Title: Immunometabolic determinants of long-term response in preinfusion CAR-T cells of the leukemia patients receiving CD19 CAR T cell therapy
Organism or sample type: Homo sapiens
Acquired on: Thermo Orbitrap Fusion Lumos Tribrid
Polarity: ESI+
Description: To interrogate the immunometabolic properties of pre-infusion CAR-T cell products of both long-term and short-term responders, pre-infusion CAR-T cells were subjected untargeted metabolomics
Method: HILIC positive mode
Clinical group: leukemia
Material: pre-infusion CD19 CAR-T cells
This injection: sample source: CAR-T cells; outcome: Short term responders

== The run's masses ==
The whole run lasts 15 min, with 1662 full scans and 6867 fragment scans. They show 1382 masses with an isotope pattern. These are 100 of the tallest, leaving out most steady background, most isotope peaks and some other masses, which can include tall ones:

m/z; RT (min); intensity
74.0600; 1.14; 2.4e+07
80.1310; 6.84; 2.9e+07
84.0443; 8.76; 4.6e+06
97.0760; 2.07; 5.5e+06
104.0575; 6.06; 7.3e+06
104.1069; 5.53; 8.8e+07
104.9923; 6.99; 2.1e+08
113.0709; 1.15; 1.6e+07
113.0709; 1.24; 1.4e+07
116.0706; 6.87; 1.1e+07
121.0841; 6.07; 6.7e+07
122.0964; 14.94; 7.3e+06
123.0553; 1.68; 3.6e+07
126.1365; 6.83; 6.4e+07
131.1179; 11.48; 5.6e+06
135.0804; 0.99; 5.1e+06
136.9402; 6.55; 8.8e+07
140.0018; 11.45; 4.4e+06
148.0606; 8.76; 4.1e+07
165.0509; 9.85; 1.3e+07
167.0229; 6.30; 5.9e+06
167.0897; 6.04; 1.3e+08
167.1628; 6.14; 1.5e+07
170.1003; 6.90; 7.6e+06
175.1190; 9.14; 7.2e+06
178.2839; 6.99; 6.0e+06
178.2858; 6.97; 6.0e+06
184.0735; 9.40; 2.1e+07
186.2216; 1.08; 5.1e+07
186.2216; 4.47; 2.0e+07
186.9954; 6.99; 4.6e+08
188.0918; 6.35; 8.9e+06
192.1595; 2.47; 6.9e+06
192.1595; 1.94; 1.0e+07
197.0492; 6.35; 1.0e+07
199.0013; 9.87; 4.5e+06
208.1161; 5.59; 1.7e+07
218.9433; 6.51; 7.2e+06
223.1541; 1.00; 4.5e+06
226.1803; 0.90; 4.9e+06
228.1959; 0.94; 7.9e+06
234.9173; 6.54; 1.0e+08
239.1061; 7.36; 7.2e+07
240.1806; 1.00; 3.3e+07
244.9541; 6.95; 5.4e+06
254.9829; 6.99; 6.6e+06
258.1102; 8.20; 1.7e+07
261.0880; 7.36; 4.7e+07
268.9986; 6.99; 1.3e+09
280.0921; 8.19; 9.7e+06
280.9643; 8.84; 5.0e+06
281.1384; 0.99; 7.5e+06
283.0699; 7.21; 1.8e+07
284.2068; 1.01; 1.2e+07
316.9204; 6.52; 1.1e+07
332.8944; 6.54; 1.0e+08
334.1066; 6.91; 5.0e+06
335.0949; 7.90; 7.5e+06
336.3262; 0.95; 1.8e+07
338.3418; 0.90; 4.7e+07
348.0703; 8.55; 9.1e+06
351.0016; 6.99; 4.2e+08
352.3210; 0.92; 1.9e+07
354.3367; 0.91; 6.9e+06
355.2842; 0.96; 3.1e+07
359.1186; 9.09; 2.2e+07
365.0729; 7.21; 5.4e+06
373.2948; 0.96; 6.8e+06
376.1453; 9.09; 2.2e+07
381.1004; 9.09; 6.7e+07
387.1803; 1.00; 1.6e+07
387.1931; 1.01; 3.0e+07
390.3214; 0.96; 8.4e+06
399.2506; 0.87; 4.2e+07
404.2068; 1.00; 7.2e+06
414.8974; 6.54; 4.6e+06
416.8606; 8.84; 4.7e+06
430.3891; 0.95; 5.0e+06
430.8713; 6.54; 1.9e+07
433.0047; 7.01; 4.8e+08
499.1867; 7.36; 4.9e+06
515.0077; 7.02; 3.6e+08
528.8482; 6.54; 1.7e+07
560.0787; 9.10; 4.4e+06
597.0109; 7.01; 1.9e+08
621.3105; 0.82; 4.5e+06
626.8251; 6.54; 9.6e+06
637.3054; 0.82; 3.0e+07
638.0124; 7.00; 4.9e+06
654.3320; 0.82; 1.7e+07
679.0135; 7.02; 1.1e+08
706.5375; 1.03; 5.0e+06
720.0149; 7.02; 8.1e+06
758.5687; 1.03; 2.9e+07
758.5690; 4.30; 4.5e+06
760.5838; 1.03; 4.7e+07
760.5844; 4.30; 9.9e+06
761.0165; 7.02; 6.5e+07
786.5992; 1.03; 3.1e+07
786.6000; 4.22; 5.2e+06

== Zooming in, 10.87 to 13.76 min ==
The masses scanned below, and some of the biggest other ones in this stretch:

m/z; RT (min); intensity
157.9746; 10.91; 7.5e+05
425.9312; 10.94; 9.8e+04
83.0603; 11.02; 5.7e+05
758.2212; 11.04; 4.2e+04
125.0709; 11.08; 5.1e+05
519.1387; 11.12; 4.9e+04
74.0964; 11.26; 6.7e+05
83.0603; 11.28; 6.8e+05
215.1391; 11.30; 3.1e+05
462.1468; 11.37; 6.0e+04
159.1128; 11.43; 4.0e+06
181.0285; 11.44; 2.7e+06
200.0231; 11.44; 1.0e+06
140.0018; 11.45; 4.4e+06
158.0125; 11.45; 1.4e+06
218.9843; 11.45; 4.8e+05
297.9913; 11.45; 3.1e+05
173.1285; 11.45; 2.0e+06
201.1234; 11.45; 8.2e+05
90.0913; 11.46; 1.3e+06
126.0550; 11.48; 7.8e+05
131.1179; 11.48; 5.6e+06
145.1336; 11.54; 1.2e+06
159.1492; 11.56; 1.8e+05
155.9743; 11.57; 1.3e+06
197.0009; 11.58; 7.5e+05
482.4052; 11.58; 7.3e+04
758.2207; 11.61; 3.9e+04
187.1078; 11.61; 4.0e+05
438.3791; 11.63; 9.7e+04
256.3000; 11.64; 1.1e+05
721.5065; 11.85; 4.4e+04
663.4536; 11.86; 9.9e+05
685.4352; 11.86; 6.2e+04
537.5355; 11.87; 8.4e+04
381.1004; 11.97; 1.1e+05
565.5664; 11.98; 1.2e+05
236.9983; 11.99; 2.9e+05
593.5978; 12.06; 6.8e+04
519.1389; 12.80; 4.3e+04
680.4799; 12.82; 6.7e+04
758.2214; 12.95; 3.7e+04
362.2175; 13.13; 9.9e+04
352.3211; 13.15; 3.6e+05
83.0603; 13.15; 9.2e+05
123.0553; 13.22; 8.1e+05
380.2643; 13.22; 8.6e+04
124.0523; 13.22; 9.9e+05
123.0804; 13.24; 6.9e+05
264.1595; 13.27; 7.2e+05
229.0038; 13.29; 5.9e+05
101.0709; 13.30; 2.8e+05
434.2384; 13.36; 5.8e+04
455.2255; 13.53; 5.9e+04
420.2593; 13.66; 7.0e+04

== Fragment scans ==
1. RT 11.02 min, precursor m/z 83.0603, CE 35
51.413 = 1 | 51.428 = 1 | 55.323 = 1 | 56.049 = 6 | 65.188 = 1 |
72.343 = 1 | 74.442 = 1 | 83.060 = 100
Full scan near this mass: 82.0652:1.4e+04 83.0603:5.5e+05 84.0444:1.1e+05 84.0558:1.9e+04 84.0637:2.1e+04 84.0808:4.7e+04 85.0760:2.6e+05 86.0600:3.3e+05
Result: Composition C4H7N2+; not identified further. A better scan would help confirm this.

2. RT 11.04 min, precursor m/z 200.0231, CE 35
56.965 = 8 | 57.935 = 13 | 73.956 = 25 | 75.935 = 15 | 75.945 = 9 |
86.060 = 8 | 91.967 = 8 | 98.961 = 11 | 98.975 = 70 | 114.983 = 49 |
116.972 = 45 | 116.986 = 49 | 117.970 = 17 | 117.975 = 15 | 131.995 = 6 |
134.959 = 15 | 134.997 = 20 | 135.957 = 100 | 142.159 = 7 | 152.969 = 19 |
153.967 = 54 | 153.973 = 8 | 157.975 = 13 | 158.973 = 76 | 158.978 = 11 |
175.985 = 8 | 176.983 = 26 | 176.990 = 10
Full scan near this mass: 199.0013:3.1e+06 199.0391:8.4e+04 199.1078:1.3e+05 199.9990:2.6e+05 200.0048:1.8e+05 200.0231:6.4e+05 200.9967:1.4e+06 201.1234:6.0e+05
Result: Reads as inorganic or metal-containing ion.

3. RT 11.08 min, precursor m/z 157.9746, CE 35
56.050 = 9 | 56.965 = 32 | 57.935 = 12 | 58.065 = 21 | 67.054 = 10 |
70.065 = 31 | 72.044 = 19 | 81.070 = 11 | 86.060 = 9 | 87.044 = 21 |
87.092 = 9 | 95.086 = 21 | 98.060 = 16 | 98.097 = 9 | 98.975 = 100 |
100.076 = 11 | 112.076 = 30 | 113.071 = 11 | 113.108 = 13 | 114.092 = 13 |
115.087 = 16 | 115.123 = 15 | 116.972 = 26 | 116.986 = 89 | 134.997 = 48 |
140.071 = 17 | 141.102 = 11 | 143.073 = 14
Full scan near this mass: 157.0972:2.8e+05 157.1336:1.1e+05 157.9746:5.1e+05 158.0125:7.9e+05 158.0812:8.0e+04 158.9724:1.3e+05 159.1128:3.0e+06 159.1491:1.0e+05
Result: No annotation. The spectrum may be mixed.

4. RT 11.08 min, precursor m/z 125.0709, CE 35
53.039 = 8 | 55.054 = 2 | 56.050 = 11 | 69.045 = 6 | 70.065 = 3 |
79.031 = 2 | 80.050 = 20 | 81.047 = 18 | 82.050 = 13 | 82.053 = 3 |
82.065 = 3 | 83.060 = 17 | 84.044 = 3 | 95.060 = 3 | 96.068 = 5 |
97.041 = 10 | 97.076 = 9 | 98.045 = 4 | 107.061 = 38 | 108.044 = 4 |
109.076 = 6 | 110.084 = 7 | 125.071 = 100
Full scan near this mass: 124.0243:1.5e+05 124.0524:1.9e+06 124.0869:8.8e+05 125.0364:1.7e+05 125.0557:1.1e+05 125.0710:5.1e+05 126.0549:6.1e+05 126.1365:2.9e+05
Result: Fragments: 107.061 C6H7N2+, 83.060 C4H7N2+, 80.050 C5H6N+. Likely formula C6H8N2O ([M+H]+, ion C6H9N2O+).
Candidates for C6H8N2O [M+H]+, with the chance of each: 0.39 2,4-diaminophenol, Nc1ccc(O)c(N)c1; 0.09 1-(1,4-dihydropyrazin-2-yl)ethanone, CC(=O)C1=CNC=CN1; 0.04 4-amino-5-methyl-1H-pyridin-2-one, Cc1c[nH]c(=O)cc1N; 0.04 1-(1,2-dihydropyridazin-3-yl)ethanone, CC(=O)C1=CC=CNN1; 0.04 1-(1,2-dihydropyridazin-4-yl)ethanone, CC(=O)C1=CNNC=C1; 0.40 none of these

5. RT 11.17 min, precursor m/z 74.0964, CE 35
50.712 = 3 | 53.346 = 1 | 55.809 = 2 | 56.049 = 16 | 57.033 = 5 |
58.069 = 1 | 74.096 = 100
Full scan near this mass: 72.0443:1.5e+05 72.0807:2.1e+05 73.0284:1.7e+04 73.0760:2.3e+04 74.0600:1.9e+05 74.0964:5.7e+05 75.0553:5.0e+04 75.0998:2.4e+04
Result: Composition C4H12N+; not identified further. A better scan would help confirm this.

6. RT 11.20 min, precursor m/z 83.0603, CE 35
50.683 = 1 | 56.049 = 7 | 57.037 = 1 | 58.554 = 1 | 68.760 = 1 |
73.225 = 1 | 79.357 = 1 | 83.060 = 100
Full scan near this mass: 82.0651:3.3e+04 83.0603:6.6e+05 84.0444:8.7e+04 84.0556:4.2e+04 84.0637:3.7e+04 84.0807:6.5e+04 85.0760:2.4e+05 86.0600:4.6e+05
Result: Likely formula C4H6N2 ([M+H]+, ion C4H7N2+). A better scan would help confirm this.
Candidates for C4H6N2 [M+H]+, with the chance of each: 0.29 Fomepizole, Cc1cn[nH]c1; 0.08 1-Methylimidazole, Cn1ccnc1; 0.03 4-methylimidazole, Cc1cnc[nH]1; 0.60 none of these

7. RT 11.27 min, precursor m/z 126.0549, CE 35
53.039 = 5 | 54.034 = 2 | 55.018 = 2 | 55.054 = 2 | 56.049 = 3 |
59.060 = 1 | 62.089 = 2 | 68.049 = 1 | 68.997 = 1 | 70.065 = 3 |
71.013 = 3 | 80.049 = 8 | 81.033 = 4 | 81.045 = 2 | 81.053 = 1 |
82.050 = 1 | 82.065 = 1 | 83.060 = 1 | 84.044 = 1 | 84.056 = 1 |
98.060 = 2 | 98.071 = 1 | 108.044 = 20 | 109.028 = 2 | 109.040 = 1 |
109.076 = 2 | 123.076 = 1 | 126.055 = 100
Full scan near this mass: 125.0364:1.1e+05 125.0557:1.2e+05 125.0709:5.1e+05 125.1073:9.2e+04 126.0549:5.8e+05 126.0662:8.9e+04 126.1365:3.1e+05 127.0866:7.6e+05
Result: Assigned product ions: 108.044 C6H6NO+, 81.033 C5H5O+, 80.049 C5H6N+, 70.065 C4H8N+, 56.049 C3H6N+, 53.039 C4H5+. Likely formula C6H7NO2 ([M+H]+, ion C6H8NO2+). The spectrum may be mixed.
Candidates for C6H7NO2 [M+H]+, with the chance of each: 0.13 4-Aminocatechol, Nc1ccc(O)c(O)c1; 0.03 3-aminobenzene-1,2-diol, Nc1cccc(O)c1O; 0.03 4-aminobenzene-1,3-diol, Nc1ccc(O)cc1O; 0.81 none of these

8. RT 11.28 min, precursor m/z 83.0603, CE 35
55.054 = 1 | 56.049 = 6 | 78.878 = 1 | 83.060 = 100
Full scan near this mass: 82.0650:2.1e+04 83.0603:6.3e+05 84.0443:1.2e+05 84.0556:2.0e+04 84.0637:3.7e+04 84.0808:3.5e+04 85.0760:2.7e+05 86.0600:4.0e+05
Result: Likely formula C4H6N2 ([M+H]+, ion C4H7N2+).
Candidates for C4H6N2 [M+H]+, with the chance of each: 0.07 Fomepizole, Cc1cn[nH]c1; 0.04 4-methylimidazole, Cc1cnc[nH]1; 0.03 N-methylpyrazole, Cn1cccn1; 0.86 none of these

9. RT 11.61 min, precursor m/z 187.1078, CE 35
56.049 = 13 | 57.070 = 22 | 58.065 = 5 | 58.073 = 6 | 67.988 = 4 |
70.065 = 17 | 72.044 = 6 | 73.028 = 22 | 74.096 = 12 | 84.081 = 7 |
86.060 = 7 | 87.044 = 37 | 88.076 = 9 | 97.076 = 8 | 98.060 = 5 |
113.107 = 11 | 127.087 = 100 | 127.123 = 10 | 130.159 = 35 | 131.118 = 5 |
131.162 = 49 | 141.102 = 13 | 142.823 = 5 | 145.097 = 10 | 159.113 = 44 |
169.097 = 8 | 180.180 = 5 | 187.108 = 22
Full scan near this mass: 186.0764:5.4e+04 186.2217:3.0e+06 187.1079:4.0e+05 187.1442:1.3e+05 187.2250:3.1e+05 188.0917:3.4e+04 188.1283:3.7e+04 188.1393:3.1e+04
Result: Likely formula C8H14N2O3 ([M+H]+, ion C8H15N2O3+). The spectrum may be mixed.

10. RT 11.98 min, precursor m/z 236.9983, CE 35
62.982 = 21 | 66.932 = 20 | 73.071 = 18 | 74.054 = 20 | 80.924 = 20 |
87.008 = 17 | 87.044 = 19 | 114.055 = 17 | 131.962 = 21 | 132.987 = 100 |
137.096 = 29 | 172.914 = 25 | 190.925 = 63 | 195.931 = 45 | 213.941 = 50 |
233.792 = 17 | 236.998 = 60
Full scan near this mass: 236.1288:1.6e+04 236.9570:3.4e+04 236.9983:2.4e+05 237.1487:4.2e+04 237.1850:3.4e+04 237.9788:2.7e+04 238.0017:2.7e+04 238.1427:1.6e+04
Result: Reads as inorganic or metal-containing ion.

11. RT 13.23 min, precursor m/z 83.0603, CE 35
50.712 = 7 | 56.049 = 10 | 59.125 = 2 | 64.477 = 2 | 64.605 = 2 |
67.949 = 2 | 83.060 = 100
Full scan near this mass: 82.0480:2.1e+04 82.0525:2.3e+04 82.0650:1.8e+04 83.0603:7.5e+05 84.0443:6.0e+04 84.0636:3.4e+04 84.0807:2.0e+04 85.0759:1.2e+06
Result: Composition C4H7N2+; not identified further. A better scan would help confirm this.

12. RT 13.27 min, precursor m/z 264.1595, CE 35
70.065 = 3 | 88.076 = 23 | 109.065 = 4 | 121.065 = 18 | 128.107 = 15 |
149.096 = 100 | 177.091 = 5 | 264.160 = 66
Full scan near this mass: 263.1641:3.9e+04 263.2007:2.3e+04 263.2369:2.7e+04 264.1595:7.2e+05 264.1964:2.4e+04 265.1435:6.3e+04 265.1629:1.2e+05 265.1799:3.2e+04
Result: Composition C15H22NO3+; not identified further. Likely class: Organooxygen compounds.

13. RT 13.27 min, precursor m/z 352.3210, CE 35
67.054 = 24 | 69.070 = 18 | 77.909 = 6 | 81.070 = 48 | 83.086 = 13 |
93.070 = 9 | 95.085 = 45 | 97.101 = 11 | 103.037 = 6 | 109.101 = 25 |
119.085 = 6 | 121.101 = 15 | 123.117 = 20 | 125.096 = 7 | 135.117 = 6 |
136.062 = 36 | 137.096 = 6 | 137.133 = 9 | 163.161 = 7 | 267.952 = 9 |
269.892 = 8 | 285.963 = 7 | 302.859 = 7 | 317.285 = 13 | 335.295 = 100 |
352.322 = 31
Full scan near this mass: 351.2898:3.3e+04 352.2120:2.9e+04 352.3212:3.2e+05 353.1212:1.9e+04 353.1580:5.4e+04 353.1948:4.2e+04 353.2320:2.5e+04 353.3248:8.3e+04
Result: Composition C22H42NO2+; not identified further.

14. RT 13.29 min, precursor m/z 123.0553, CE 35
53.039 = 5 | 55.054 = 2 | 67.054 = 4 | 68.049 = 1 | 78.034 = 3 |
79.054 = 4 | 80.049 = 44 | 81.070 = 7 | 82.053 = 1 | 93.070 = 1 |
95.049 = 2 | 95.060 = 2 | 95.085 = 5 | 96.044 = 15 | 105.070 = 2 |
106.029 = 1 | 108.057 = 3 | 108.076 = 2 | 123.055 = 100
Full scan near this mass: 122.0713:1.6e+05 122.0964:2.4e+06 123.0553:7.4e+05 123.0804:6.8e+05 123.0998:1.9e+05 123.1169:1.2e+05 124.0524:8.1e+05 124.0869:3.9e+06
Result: Fragments: 106.029 C6H4NO+, 96.044 C5H6NO+, 80.049 C5H6N+, 78.034 C5H4N+, 68.049 C4H6N+, 53.039 C4H5+. Tentative: Nicotinamide (C6H6N2O, [M+H]+), NC(=O)c1cccnc1, or a close isomer. Ambiguous: Isonicotinamide (NC(=O)c1ccncc1) fits too.

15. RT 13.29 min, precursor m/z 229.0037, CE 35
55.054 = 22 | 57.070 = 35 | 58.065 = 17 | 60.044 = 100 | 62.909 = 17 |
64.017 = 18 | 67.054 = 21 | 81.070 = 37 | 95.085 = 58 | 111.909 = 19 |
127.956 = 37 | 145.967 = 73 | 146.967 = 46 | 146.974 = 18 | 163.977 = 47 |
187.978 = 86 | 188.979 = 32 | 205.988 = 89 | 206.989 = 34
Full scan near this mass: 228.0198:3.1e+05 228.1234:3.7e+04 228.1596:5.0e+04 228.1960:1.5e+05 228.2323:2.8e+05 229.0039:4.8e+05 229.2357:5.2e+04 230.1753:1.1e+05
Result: No confident match or formula.

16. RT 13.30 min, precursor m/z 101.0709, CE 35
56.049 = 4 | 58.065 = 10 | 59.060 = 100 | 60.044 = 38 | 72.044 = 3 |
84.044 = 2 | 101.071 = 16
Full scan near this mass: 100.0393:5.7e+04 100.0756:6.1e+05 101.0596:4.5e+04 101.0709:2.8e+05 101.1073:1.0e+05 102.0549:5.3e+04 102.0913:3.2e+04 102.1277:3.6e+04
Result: Composition C4H9N2O+; not identified further. A better scan would help confirm this.

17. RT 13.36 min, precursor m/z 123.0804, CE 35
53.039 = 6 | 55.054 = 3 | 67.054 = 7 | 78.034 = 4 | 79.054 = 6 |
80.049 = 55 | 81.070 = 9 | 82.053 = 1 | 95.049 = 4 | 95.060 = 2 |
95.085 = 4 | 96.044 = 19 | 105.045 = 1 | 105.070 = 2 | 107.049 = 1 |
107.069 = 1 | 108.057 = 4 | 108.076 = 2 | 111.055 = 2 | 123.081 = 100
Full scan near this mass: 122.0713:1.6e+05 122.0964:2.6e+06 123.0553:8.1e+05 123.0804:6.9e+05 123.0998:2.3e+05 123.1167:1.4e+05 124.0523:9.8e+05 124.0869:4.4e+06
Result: Ion formula probably C8H11O+. The call may need more than this one scan. The spectrum may be mixed.

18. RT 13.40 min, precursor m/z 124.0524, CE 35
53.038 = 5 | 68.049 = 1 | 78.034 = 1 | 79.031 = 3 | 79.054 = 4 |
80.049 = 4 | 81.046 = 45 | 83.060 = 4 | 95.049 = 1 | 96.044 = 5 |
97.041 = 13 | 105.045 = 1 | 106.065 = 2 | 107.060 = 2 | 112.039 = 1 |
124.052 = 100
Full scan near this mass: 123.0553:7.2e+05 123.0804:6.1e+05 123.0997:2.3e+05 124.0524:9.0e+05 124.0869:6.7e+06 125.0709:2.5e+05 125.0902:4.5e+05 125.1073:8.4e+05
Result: Candidate ion formulas, none certain: C3H11NO2P+, score 0.10. Precursor loses HNCO to 81.046. Small ions: 96.044 C5H6NO+, 80.049 C5H6N+, 79.054 C6H7+, 53.038 C4H5+. The spectrum may be mixed.

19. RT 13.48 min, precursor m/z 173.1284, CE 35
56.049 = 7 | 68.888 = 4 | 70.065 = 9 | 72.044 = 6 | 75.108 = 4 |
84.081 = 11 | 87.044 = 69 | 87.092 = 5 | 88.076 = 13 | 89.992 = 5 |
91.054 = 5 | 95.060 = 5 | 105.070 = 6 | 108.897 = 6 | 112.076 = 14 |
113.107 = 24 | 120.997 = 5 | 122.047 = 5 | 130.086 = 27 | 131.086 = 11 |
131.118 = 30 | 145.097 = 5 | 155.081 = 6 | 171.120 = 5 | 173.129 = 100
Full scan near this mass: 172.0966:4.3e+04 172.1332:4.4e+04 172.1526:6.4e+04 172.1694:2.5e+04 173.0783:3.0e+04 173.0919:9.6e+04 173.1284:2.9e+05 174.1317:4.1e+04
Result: Fragments: 131.118 C6H15N2O+, 130.086 C6H12NO2+, 113.107 C6H13N2+, 87.044 C4H7O2+. [M+H]+ of C8H16N2O2; a weak lead is 1-[4-(2-hydroxyethyl)piperazin-1-yl]ethanone, CC(=O)N1CCN(CCO)CC1 or something close to it.
Candidates for C8H16N2O2 [M+H]+, with the chance of each: 0.40 1-[4-(2-hydroxyethyl)piperazin-1-yl]ethanone, CC(=O)N1CCN(CCO)CC1; 0.11 2-piperazin-1-ylethyl acetate, CC(=O)OCCN1CCNCC1; 0.49 none of these

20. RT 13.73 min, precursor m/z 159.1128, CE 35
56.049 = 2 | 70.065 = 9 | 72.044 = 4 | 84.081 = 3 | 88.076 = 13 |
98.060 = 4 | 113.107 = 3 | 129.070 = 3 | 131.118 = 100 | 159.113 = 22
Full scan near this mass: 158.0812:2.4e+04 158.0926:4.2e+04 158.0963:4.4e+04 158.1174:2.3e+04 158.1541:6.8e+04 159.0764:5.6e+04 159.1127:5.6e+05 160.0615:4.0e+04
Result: [M+H]+ of C7H14N2O2, probably 4-(2-hydroxyethyl)piperazine-1-carbaldehyde, O=CN1CCN(CCO)CC1. Likely class: Diazinanes.
Candidates for C7H14N2O2 [M+H]+, with the chance of each: 0.74 4-(2-hydroxyethyl)piperazine-1-carbaldehyde, O=CN1CCN(CCO)CC1; 0.03 1-(2-hydroxyethyl)-3-methylpiperazin-2-one, CC1NCCN(CCO)C1=O; 0.23 none of these

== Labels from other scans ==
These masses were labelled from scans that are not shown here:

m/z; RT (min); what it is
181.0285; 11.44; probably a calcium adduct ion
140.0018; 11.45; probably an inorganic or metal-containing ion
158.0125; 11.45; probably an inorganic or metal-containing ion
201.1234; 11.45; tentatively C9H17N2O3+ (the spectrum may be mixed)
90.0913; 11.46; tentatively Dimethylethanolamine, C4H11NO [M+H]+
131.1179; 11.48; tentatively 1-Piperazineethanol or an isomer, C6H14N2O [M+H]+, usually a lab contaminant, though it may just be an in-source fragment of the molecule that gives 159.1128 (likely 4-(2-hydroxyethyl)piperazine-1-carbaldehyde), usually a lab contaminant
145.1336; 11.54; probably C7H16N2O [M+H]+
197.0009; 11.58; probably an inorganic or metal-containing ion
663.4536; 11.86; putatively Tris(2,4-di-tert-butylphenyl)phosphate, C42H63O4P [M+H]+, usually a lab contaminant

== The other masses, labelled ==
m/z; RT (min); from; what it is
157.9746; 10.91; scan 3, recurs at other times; no label (perhaps background, or a peak's tail)
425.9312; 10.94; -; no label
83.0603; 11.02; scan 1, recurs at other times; probably C4H7N2+ (perhaps background, or a peak's tail)
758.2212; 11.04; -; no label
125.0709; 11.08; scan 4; probably C6H8N2O [M+H]+
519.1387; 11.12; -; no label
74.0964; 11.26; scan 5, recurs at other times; probably C4H12N+ (perhaps background, or a peak's tail)
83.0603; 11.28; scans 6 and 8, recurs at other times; probably C4H6N2 [M+H]+ (perhaps background, or a peak's tail)
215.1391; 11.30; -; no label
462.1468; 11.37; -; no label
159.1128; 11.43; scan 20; likely 4-(2-hydroxyethyl)piperazine-1-carbaldehyde, C7H14N2O2 [M+H]+, usually a lab contaminant
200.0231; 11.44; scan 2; probably an inorganic or metal-containing ion
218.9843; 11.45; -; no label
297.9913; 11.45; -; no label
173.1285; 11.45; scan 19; tentatively 1-[4-(2-hydroxyethyl)piperazin-1-yl]ethanone or an isomer, C8H16N2O2 [M+H]+
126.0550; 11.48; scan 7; probably C6H7NO2 [M+H]+ (the spectrum may be mixed)
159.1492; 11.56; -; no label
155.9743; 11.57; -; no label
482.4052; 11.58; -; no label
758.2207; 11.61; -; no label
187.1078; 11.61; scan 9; probably C8H14N2O3 [M+H]+ (the spectrum may be mixed)
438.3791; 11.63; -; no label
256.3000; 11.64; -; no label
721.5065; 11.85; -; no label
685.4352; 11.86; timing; probably [M+Na]+ of the molecule that gives 663.4536 (putatively Tris(2,4-di-tert-butylphenyl)phosphate), usually a lab contaminant
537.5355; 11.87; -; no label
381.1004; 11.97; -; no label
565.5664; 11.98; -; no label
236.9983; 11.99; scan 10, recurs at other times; probably an inorganic or metal-containing ion (perhaps background, or a peak's tail)
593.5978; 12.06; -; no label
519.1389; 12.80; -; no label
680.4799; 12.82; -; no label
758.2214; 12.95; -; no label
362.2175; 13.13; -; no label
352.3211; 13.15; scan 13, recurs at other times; C22H42NO2+ (perhaps background, or a peak's tail)
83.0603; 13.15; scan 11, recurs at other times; probably C4H7N2+ (perhaps background, or a peak's tail)
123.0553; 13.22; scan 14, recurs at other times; tentatively Nicotinamide or an isomer, C6H6N2O [M+H]+ (perhaps background, or a peak's tail)
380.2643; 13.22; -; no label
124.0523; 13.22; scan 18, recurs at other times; no label (perhaps background, or a peak's tail)
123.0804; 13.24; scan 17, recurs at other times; tentatively C8H11O+ (the spectrum may be mixed) (perhaps background, or a peak's tail)
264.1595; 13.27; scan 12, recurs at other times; C15H22NO3+ (perhaps background, or a peak's tail)
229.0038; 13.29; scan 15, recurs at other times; no label (perhaps background, or a peak's tail)
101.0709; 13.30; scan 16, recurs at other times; probably C4H9N2O+ (perhaps background, or a peak's tail)
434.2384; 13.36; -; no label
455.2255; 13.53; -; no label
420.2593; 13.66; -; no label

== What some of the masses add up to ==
- At 11.86 min, 2 masses probably come from one molecule, putatively Tris(2,4-di-tert-butylphenyl)phosphate (C42H63O4P), usually a lab contaminant: 663.4536 [M+H]+ and 685.4352 [M+Na]+.